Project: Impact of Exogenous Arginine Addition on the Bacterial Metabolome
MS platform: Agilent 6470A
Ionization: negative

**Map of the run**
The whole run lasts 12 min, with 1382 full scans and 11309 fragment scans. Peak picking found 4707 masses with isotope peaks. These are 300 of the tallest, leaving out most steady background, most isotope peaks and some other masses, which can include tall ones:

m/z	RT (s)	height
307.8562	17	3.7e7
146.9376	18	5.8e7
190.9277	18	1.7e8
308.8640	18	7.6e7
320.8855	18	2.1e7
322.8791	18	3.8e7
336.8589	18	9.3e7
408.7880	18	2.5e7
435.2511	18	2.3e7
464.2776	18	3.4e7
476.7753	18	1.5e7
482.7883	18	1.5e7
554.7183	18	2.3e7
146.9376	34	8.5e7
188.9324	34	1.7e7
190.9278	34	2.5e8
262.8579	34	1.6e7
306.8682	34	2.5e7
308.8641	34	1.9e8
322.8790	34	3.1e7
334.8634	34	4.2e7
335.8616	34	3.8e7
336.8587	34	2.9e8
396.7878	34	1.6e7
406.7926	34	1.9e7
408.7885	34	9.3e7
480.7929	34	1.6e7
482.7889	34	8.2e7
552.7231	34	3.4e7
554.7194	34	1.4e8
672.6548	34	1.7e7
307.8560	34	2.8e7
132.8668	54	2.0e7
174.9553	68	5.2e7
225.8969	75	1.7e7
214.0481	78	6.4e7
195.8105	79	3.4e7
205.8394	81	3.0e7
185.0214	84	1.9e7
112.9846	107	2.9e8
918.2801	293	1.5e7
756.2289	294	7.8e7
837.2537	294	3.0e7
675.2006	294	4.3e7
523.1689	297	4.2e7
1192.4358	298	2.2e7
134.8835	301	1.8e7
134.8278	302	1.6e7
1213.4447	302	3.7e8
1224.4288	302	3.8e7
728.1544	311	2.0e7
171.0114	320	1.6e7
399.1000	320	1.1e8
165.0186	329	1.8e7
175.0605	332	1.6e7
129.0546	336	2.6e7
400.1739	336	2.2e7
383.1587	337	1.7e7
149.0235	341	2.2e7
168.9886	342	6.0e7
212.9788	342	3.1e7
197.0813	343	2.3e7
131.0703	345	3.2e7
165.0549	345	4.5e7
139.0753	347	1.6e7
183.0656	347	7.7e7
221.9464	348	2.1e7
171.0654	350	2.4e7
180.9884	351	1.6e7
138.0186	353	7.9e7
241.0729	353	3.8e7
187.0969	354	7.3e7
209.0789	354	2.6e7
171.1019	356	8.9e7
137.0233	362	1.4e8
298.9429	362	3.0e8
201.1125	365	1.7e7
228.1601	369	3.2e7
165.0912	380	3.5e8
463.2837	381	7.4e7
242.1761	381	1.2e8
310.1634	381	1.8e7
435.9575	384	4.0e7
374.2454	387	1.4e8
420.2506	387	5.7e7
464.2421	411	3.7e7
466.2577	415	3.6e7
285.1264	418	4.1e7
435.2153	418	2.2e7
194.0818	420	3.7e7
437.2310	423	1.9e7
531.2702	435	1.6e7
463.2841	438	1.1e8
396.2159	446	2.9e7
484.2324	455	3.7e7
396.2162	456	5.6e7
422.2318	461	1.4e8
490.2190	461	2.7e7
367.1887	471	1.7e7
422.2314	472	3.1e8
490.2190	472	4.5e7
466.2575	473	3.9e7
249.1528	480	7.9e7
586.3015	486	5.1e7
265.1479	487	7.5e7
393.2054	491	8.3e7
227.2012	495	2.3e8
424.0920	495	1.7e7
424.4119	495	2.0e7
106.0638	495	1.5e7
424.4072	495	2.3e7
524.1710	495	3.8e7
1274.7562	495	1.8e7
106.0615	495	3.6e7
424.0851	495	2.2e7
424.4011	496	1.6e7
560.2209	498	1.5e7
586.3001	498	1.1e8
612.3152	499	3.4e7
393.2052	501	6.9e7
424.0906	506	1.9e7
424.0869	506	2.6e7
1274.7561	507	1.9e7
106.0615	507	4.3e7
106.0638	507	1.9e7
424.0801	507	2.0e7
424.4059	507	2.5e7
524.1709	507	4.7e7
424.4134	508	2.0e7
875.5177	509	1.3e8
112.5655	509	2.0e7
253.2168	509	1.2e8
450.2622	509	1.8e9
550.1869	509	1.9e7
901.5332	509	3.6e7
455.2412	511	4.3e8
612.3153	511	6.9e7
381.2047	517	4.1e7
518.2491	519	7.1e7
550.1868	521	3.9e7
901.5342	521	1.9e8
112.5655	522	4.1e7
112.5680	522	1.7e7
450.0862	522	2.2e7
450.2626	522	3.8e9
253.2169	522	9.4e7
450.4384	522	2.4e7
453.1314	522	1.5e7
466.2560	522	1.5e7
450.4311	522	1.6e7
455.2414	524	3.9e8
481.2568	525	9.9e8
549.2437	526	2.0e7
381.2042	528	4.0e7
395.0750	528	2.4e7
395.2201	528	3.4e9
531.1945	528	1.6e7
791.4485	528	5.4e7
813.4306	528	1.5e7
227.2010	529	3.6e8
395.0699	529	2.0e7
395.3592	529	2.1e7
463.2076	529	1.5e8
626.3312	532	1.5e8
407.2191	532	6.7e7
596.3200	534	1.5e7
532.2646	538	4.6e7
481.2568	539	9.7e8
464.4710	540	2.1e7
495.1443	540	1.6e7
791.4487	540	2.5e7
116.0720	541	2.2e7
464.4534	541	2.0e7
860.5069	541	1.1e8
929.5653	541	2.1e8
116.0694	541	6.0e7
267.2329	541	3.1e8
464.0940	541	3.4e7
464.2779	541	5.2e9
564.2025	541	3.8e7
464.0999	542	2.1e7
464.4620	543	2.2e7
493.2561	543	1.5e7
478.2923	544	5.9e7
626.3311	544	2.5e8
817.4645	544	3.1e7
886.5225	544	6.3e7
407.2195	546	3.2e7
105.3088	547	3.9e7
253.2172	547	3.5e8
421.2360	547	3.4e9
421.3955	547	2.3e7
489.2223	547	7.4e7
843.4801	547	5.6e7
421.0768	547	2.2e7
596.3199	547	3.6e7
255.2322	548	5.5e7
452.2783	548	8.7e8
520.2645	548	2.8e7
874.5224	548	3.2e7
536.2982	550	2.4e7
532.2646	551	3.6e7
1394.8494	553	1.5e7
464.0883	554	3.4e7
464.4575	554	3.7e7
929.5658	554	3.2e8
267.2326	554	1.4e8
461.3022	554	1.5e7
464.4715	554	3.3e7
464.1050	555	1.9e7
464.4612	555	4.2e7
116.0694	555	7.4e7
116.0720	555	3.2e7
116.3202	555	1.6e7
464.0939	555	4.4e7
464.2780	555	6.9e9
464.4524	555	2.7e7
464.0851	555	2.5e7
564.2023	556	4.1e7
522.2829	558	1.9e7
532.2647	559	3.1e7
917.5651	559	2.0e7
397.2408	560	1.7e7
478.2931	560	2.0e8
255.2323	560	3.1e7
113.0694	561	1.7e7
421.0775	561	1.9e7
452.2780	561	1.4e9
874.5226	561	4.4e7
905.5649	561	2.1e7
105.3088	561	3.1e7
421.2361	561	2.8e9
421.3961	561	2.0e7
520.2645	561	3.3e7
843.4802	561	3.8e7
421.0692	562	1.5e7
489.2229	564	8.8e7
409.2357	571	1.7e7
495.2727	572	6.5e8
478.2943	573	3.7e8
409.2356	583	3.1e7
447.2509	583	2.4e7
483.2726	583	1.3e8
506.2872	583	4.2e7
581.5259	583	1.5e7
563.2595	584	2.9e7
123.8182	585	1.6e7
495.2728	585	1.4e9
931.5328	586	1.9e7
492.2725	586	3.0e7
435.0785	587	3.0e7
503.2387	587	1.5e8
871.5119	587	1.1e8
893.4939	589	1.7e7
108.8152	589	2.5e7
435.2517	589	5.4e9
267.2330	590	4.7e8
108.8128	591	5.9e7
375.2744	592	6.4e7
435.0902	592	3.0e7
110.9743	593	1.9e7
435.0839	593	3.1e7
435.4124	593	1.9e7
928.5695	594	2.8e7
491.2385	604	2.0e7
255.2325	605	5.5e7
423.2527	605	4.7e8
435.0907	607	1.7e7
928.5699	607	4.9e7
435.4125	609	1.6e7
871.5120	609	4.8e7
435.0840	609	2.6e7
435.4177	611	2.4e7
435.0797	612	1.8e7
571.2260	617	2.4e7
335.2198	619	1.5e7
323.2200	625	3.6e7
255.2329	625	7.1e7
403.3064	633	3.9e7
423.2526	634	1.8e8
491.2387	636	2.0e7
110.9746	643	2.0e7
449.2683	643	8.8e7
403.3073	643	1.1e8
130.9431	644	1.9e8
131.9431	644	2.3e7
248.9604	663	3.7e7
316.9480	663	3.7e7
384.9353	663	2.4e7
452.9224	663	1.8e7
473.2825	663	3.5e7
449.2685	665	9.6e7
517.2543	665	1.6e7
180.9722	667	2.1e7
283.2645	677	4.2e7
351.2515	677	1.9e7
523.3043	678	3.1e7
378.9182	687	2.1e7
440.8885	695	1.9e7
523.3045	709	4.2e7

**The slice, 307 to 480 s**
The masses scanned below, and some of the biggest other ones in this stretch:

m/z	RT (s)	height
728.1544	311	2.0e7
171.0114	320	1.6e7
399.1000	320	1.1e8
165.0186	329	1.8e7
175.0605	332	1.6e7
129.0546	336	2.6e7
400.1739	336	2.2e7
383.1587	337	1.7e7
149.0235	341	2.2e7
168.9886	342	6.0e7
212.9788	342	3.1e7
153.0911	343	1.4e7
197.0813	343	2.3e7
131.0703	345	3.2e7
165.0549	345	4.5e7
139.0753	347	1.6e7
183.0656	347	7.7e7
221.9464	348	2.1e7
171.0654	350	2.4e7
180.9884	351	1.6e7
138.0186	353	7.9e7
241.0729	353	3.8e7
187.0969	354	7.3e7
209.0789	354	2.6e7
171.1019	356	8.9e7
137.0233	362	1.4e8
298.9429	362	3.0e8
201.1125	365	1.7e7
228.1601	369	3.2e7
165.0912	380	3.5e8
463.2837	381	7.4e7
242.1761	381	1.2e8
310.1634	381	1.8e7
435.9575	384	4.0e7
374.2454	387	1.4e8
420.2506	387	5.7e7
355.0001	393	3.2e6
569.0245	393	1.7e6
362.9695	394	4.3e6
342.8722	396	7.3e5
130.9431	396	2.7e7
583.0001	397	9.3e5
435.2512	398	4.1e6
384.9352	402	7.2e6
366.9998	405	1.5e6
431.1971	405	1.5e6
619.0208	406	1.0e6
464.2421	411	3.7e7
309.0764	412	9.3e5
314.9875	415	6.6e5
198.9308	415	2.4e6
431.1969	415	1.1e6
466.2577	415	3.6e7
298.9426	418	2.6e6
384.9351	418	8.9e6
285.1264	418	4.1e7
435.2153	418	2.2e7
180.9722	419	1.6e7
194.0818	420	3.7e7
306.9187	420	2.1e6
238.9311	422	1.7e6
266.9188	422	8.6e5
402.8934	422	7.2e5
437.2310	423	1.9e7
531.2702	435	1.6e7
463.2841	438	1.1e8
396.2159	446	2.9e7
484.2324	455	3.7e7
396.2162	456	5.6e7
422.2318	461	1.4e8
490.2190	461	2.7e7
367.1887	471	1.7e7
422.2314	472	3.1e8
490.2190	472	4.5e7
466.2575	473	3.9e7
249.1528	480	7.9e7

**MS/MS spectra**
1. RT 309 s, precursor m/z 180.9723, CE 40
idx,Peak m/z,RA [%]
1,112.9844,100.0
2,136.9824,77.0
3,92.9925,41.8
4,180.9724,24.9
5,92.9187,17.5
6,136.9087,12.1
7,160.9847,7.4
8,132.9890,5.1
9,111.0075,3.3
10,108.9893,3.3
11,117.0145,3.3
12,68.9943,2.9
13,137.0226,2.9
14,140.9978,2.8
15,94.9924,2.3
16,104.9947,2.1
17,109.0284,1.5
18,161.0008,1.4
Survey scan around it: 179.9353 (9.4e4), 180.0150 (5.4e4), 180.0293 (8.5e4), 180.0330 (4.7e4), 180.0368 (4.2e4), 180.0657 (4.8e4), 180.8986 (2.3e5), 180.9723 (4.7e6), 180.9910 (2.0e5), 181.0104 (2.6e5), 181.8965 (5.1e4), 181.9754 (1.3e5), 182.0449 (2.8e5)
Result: Reads as inorganic or metal-containing ion. Confidence 0.80.

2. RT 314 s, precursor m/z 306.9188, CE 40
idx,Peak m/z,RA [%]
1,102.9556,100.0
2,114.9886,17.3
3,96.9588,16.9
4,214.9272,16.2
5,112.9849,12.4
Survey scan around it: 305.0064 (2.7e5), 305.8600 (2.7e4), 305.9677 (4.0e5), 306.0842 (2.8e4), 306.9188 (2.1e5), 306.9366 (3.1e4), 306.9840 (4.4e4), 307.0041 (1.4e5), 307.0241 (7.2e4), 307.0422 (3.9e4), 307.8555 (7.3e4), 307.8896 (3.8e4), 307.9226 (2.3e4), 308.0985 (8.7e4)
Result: Reads as inorganic or metal-containing ion. Confidence 0.65. The spectrum may be mixed.

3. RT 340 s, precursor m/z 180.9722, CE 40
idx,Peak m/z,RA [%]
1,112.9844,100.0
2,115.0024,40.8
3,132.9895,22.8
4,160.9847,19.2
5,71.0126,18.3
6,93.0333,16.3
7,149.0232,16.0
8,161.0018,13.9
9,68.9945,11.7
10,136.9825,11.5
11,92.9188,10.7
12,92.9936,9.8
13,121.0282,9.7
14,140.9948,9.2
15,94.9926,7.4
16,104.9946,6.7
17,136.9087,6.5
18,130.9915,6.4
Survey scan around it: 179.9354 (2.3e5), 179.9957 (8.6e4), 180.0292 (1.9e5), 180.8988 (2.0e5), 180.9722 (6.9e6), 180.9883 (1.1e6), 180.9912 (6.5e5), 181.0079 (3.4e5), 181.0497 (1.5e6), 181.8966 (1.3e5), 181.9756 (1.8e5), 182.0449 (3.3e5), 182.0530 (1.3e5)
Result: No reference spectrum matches. No formula scored well. Mass differences fit CO2 to 136.9825.

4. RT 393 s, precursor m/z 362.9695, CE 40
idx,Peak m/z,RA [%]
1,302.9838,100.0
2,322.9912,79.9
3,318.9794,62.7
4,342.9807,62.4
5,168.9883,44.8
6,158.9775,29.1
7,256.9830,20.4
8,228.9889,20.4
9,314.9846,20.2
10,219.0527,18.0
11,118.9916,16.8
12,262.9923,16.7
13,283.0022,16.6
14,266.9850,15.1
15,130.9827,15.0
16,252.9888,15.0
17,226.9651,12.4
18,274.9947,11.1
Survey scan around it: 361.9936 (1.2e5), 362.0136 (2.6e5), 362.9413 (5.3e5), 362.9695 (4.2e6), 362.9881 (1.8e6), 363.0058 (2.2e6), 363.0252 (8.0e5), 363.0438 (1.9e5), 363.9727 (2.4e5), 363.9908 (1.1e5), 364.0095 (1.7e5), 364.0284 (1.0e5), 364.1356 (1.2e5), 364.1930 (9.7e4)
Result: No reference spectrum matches. No formula scored well. Mass differences fit CO2 to 318.9794. The spectrum may be mixed.

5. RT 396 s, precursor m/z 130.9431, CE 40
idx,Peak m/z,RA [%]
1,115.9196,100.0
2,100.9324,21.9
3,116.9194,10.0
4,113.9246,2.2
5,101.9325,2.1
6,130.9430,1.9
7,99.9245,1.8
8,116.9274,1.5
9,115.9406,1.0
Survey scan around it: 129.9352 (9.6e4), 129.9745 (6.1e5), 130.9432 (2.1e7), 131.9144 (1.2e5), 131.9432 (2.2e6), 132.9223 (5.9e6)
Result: Reads as inorganic or metal-containing ion. Confidence 0.80.

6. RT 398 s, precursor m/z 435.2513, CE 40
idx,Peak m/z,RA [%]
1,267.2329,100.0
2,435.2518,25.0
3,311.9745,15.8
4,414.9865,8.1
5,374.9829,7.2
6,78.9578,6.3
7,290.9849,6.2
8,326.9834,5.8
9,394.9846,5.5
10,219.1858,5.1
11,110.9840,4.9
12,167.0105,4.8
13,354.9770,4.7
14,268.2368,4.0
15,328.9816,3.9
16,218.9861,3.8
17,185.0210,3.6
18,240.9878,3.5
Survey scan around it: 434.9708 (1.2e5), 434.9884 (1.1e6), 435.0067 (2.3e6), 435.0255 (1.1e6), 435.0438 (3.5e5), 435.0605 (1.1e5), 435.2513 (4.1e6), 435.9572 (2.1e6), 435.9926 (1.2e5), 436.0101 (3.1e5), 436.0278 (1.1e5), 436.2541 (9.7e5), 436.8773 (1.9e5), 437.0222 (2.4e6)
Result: Likely formula C21H41O7P ([M-H]-, ion C21H40O7P-). Confidence 0.93. Class: Glycerophospholipids.
Assigned peaks: 78.9578 = O3P-; 110.9840 = CH4O4P-; 167.0105 = C4H8O5P-; 267.2329 = C17H31O2- (C4H9O5P lost); 435.2518 = C21H40O7P- (precursor)
Ranked candidates for C21H41O7P [M-H]-: CCCCCCCC=CCCCCCCCC(=O)OCC(O)COP(=O)(O)OC (in silico) (0.13); not listed (0.87)

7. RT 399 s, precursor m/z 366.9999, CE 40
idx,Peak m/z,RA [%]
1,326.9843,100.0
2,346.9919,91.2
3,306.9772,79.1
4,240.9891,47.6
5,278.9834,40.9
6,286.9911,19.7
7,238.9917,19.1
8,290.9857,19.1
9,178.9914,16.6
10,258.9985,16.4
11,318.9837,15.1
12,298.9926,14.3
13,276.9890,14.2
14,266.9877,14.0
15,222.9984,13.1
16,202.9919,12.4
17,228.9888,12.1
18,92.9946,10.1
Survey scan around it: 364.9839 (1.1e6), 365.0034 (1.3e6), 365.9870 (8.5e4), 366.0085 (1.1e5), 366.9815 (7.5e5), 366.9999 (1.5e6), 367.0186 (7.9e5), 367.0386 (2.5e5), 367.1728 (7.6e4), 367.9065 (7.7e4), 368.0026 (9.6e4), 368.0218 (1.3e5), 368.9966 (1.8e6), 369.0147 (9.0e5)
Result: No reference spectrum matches. No formula scored well. Mass differences fit HF to 346.9919, C2H4O2 to 306.9772. The spectrum may be mixed.

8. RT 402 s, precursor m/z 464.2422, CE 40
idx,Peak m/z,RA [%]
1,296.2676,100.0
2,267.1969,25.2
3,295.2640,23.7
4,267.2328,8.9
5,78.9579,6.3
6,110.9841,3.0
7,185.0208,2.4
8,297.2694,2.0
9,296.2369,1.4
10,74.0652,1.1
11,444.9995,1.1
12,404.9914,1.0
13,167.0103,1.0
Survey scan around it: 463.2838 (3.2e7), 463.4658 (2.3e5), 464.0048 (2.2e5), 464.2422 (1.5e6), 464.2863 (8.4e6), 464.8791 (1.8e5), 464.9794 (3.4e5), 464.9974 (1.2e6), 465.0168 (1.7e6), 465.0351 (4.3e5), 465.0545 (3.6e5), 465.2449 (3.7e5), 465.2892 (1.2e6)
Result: Ion formula C21H39NO8P-; adduct and structure open. A better scan would help confirm this. Some main peaks are unassigned, so the spectrum may be mixed. The spectrum may be mixed.

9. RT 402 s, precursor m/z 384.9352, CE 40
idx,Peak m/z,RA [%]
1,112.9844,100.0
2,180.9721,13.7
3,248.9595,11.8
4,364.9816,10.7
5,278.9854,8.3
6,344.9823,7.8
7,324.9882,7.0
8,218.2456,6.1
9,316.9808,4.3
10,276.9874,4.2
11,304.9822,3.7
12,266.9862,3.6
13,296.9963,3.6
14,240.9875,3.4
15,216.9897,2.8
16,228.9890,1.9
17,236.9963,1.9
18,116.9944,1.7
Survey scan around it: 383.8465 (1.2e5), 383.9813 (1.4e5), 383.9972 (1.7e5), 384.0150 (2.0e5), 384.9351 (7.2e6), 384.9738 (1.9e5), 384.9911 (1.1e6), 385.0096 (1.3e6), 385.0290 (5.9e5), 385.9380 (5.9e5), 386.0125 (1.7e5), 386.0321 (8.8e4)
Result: Likely salt cluster ion: C6O6F9Na2-. Confidence 0.96.

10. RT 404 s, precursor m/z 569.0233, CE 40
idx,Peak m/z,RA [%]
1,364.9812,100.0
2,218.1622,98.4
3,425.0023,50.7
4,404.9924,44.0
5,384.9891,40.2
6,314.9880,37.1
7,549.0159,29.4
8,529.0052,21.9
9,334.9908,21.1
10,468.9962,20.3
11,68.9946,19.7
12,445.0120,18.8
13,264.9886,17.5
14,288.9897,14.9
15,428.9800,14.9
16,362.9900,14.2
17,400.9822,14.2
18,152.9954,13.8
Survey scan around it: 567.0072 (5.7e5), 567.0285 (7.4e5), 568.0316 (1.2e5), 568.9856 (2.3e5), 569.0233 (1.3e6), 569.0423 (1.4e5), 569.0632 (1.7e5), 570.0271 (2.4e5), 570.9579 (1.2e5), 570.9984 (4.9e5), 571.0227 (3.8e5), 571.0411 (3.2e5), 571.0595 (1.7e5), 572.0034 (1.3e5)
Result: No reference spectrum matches. No formula scored well. Mass differences fit HF to 549.0159.

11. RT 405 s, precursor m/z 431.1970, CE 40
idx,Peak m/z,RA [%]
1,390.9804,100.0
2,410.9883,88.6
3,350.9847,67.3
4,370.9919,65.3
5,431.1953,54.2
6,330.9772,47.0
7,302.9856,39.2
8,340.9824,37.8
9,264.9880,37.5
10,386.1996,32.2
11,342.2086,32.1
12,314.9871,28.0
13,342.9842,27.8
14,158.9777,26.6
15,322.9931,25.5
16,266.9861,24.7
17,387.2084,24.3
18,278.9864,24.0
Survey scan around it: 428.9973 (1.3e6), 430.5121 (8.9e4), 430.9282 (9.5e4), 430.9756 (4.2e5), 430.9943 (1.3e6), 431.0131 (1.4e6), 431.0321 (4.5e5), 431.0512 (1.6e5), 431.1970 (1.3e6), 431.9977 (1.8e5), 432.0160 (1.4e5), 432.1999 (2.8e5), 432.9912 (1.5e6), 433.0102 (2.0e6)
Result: Tentative composition C18H37ClO7P-. This ion alone may not settle the call. Some main peaks are unassigned, so the spectrum may be mixed. The spectrum may be mixed.

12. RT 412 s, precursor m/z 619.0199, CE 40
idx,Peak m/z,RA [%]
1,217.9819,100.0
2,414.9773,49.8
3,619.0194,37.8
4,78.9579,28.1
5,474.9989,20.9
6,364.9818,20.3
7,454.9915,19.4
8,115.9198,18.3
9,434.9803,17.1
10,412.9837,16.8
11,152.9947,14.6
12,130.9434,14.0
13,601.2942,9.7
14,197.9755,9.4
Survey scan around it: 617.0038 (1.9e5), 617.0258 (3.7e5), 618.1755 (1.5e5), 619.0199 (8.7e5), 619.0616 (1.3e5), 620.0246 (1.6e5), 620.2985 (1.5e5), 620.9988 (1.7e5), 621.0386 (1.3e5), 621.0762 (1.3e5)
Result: Reads as inorganic or metal-containing ion. Confidence 0.65.

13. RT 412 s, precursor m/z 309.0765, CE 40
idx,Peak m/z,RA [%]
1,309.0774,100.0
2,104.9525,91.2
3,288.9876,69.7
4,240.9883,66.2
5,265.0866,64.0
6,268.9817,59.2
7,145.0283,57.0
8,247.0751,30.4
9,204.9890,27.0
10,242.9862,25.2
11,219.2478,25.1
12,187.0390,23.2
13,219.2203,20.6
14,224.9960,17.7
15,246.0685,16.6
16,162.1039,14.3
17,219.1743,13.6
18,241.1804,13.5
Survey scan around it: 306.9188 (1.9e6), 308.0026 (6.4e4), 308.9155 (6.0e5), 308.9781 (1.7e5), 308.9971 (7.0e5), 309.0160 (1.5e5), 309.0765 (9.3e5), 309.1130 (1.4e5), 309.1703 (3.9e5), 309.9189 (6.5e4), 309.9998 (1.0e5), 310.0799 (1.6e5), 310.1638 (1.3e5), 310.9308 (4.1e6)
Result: Likely formula C18H14O5 ([M-H]-, ion C18H13O5-). The spectrum may be mixed.

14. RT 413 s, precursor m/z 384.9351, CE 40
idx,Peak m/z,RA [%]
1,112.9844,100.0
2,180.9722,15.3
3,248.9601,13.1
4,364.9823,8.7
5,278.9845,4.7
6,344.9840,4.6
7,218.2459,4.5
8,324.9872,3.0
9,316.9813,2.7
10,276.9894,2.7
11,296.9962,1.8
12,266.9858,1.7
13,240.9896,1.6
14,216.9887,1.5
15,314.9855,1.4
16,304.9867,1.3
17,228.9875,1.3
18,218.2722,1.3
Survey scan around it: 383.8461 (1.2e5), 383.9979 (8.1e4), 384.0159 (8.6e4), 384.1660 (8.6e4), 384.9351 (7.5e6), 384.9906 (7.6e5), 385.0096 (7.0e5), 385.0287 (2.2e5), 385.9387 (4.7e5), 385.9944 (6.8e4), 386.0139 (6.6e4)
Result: Likely salt cluster ion: C6O6F9Na2-. Confidence 0.96.

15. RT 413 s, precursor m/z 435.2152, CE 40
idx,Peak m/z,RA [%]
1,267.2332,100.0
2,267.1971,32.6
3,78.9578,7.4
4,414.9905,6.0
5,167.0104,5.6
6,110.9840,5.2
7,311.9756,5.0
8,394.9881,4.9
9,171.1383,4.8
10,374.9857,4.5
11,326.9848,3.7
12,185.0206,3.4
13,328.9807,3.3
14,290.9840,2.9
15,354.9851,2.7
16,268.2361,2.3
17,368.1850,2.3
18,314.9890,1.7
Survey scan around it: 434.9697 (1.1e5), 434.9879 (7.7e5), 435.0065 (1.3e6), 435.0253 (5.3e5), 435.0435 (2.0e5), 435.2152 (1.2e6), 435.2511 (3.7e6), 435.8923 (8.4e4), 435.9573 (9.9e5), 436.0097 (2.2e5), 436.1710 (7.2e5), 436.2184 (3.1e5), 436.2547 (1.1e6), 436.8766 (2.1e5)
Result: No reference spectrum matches. Candidate ion formulas, none certain: C20H36O8P- 0.81. The first would be C20H37O8P as [M-H]-. If C20H36O8P-: peaks explained: 267.2332 C17H31O2-, 267.1971 C16H27O3-, 171.1383 C10H19O2-, 167.0104 C4H8O5P-, 110.9840 CH4O4P-, 78.9578 O3P-. The spectrum may be mixed.

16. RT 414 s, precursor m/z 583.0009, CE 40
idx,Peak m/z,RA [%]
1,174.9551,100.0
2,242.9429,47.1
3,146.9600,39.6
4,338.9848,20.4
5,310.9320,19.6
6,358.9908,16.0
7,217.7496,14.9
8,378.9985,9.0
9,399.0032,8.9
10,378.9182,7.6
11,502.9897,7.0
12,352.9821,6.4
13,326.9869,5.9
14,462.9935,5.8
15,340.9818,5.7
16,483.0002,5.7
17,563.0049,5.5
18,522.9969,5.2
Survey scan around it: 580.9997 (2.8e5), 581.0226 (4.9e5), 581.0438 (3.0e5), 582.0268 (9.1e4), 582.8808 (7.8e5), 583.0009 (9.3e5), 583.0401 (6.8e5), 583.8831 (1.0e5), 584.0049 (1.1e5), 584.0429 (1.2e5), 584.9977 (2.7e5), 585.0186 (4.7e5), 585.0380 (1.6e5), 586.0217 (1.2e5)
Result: Reads as inorganic or metal-containing ion. Confidence 0.80. The spectrum may be mixed.

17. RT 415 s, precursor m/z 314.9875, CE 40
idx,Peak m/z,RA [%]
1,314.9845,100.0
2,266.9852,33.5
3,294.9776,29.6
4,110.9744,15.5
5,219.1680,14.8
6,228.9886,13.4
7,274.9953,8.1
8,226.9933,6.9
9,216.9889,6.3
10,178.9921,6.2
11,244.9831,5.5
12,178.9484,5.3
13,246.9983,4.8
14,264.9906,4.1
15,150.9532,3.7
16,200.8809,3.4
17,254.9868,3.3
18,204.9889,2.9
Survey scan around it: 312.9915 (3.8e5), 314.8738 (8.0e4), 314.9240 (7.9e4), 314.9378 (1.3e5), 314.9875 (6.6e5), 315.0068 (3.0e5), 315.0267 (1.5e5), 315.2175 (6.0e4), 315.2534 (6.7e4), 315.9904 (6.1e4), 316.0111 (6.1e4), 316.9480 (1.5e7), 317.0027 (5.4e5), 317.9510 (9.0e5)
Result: Tentative composition C14H7ClF3OS-. The spectrum may be mixed.

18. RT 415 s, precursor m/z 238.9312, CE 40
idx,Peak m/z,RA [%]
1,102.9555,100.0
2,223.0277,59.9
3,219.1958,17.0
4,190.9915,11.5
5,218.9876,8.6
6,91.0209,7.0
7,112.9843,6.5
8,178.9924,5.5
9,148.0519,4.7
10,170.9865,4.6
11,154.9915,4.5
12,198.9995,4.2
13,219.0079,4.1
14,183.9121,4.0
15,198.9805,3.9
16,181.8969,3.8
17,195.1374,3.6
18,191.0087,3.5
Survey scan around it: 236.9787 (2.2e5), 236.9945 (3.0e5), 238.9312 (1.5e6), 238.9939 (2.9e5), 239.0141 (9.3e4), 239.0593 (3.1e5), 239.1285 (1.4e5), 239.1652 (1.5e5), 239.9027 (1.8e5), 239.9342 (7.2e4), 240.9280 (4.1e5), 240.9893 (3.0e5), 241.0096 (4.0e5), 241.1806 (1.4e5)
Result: Likely salt cluster ion: C3H3O6ClNa3-. Confidence 0.93.

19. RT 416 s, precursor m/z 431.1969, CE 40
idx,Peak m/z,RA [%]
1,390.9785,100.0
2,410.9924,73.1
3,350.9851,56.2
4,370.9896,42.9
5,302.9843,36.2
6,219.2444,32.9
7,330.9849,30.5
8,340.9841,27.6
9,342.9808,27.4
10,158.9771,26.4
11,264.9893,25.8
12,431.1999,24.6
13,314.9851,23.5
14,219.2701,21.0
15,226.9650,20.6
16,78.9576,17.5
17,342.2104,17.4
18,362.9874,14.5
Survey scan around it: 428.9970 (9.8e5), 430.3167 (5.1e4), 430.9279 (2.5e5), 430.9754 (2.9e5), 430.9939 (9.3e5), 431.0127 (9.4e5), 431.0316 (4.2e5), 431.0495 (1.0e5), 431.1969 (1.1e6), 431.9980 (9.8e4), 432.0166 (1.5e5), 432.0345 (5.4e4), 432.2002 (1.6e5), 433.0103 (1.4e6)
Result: Ion formula C18H37ClO7P-; adduct and structure open. This ion alone may not settle the call. Some main peaks are unassigned, so the spectrum may be mixed. The spectrum may be mixed.

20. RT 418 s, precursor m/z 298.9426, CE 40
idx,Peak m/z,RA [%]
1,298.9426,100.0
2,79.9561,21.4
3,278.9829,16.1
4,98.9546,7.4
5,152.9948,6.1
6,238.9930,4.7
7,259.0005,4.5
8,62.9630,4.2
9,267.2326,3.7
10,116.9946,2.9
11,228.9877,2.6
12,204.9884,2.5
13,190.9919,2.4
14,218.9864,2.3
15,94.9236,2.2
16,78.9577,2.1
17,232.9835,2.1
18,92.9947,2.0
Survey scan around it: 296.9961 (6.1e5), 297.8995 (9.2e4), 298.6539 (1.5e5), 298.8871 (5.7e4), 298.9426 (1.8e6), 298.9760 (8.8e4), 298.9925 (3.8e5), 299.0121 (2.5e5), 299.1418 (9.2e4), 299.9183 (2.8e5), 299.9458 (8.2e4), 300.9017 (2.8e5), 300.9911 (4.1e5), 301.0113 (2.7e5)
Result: Reads as inorganic or metal-containing ion. A better scan would help confirm this. Confidence 0.78.

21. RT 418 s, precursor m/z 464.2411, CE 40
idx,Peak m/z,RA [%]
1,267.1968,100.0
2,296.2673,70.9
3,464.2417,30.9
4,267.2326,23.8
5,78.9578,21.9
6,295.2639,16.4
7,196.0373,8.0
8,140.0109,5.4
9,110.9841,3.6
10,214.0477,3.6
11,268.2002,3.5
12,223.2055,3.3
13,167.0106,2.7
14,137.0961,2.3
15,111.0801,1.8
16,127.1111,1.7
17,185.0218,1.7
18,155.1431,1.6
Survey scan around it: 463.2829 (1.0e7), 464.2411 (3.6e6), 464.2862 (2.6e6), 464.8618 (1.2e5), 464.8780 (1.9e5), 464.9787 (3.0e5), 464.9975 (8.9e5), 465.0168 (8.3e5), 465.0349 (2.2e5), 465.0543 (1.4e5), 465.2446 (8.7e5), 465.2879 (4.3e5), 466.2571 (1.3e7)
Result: Probably PE 16:1, C21H40NO8P, as [M-H]-. Confidence 0.88.
Assigned peaks: 78.9578 = O3P-; 140.0109 = C2H7NO4P-; 196.0373 = C5H11NO5P-; 267.1968 = C16H27O3- (C5H12NO5P lost); 267.2326 = C17H31O2- (C4H8NO6P lost); 295.2639 = C19H35O2- (C2H4NO6P lost); 464.2417 = C21H39NO8P- (precursor)

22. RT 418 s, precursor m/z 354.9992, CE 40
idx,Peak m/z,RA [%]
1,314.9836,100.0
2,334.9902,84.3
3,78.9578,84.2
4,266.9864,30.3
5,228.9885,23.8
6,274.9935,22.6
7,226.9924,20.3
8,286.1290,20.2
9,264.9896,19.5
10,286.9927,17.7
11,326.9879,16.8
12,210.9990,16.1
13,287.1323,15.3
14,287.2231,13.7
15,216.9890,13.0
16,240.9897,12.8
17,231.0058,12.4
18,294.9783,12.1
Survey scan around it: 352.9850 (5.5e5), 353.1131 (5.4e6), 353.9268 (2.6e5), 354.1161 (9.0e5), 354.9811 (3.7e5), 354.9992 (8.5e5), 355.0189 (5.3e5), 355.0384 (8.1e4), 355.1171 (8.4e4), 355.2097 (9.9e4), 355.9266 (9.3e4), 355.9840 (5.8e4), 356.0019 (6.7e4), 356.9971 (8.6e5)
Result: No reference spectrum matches. No formula scored well. Mass differences fit HF to 334.9902. The spectrum may be mixed.

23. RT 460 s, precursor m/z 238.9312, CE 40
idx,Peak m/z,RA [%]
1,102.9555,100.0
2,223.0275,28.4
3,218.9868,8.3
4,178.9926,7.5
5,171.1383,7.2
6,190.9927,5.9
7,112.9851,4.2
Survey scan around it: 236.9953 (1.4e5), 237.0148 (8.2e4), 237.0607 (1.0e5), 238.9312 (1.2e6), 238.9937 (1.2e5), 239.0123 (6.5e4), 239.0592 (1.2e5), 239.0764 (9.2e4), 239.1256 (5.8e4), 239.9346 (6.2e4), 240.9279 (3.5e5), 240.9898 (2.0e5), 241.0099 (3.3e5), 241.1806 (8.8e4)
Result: Likely salt cluster ion: C3H3O6ClNa3-. Confidence 0.93.

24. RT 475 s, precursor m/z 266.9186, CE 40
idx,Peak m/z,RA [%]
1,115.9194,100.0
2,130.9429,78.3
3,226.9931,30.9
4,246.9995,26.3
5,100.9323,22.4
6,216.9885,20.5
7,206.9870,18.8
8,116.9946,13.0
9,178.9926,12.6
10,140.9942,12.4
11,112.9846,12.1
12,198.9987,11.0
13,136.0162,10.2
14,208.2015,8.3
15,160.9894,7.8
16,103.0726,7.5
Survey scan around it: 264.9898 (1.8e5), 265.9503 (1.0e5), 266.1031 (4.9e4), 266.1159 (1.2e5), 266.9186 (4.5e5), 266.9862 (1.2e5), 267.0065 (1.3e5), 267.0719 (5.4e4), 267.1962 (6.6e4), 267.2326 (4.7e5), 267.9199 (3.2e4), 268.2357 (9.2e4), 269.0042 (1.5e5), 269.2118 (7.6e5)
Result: Reads as metal adduct ion. Confidence 0.61. The spectrum may be mixed.

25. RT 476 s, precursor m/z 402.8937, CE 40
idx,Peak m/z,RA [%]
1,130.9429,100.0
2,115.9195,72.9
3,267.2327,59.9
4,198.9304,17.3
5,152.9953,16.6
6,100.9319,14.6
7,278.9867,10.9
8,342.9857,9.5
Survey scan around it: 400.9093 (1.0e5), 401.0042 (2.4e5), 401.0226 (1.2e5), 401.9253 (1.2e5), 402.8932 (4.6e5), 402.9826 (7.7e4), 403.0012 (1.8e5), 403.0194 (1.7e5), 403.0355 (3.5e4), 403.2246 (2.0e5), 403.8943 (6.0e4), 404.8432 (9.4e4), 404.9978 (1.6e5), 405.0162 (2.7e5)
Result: Reads as inorganic or metal-containing ion. Confidence 0.80. The spectrum may be mixed.

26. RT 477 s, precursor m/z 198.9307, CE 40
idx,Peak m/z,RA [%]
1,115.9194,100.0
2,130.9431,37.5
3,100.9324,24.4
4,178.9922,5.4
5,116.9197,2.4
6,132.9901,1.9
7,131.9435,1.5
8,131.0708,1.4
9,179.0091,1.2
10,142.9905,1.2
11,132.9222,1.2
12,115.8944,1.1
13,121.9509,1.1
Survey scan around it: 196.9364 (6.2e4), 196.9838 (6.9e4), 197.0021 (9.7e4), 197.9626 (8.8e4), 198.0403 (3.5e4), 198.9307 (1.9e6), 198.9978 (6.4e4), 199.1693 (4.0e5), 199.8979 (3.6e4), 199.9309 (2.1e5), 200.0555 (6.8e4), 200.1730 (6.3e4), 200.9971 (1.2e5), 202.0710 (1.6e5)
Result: Reads as inorganic or metal-containing ion. Confidence 0.80.

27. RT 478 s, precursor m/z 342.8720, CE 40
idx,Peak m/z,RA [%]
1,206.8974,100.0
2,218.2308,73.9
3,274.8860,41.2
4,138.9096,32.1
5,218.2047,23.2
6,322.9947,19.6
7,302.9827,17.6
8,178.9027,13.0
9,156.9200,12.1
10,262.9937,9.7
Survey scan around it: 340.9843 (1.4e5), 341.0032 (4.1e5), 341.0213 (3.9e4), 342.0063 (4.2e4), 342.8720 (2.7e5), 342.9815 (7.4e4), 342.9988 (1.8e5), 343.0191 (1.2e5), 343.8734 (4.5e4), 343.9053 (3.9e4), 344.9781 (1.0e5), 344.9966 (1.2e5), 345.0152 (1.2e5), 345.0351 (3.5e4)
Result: Reads as inorganic or metal-containing ion. Confidence 0.80. The spectrum may be mixed.

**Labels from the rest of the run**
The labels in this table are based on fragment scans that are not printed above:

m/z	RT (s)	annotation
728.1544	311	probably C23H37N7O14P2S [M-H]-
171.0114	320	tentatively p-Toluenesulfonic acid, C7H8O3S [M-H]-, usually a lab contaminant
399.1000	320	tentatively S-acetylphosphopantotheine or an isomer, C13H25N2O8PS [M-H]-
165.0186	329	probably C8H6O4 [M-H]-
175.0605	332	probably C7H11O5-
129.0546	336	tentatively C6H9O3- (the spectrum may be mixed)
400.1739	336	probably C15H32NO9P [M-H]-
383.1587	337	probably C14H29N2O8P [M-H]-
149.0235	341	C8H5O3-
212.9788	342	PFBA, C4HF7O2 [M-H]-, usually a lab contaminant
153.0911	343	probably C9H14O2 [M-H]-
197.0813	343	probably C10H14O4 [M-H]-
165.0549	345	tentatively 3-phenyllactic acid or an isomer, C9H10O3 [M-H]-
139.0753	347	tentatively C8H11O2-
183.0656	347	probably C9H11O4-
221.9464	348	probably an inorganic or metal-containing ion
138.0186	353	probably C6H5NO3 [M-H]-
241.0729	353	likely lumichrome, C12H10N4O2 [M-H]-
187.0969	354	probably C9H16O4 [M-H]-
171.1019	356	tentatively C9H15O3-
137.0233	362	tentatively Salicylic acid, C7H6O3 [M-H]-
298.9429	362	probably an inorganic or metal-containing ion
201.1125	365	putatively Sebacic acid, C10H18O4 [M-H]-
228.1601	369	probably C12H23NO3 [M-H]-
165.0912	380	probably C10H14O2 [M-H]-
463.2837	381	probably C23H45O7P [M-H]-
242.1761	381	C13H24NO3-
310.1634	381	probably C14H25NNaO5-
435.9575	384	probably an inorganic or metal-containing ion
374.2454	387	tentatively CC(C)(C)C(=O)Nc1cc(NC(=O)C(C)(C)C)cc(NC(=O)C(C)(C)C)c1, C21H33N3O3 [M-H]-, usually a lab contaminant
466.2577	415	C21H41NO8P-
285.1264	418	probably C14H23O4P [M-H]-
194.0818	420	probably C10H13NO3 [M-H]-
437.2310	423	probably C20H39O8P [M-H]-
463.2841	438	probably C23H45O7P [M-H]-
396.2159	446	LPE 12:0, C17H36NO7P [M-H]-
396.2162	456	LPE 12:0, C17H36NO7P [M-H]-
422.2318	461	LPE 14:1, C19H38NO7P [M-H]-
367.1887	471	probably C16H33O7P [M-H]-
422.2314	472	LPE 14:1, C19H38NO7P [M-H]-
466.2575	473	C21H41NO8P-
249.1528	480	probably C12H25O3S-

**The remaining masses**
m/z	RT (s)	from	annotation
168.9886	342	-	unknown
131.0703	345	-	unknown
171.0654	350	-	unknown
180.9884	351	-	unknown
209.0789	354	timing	probably [M+Na-2H]- of the molecule that gives 187.0969 (C9H16O4)
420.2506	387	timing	probably [M+HCOO]- of the molecule that gives 374.2454 (C21H33N3O3), usually a lab contaminant
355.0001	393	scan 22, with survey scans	probably an isotope peak of 353.0038
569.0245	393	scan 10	unknown
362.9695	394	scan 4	unknown
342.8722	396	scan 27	probably an inorganic or metal-containing ion
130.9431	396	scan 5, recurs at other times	probably an inorganic or metal-containing ion (perhaps background, or a peak's tail)
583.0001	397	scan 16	probably an inorganic or metal-containing ion
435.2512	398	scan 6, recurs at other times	probably C21H41O7P [M-H]- (perhaps background, or a peak's tail)
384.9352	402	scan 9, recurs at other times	probably a salt cluster ion (perhaps background, or a peak's tail)
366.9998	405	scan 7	unknown
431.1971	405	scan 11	tentatively C18H37ClO7P- (the spectrum may be mixed)
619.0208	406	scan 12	probably an inorganic or metal-containing ion
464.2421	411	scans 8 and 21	likely PE 16:1, C21H40NO8P [M-H]-
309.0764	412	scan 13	probably C18H14O5 [M-H]- (the spectrum may be mixed)
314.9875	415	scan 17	tentatively C14H7ClF3OS- (the spectrum may be mixed)
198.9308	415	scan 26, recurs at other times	probably an inorganic or metal-containing ion (perhaps background, or a peak's tail)
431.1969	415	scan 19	probably C18H37ClO7P- (the spectrum may be mixed)
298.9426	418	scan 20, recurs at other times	probably an inorganic or metal-containing ion (perhaps background, or a peak's tail)
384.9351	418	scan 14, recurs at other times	probably a salt cluster ion (perhaps background, or a peak's tail)
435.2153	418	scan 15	unknown
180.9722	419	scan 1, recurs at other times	probably an inorganic or metal-containing ion (perhaps background, or a peak's tail)
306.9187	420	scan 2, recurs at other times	probably an inorganic or metal-containing ion (perhaps background, or a peak's tail)
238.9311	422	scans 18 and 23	probably a salt cluster ion
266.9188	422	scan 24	probably a metal adduct ion
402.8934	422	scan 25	probably an inorganic or metal-containing ion
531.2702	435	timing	probably [M-H+HCOONa]- of the molecule that gives 463.2841 (C23H45O7P)
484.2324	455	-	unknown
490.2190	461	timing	probably [M-H+HCOONa]- of the molecule that gives 422.2318 (LPE 14:1)
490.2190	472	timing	probably [M-H+HCOONa]- of the molecule that gives 422.2314 (LPE 14:1)

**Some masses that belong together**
- At 354 s, 2 masses probably come from one molecule, C9H16O4: 187.0969 [M-H]- and 209.0789 [M+Na-2H]-.
- At 387 s, 2 masses probably come from one molecule, tentatively CC(C)(C)C(=O)Nc1cc(NC(=O)C(C)(C)C)cc(NC(=O)C(C)(C)C)c1 (C21H33N3O3), usually a lab contaminant: 374.2454 [M-H]- and 420.2506 [M+HCOO]-.
- At 438 s, 2 masses probably come from one molecule, C23H45O7P: 463.2841 [M-H]- and 531.2702 [M-H+HCOONa]-.
- At 461 s, 2 masses probably come from one molecule, LPE 14:1 (C19H38NO7P): 422.2318 [M-H]- and 490.2190 [M-H+HCOONa]-.
- At 472 s, 2 masses probably come from one molecule, LPE 14:1 (C19H38NO7P): 422.2314 [M-H]- and 490.2190 [M-H+HCOONa]-.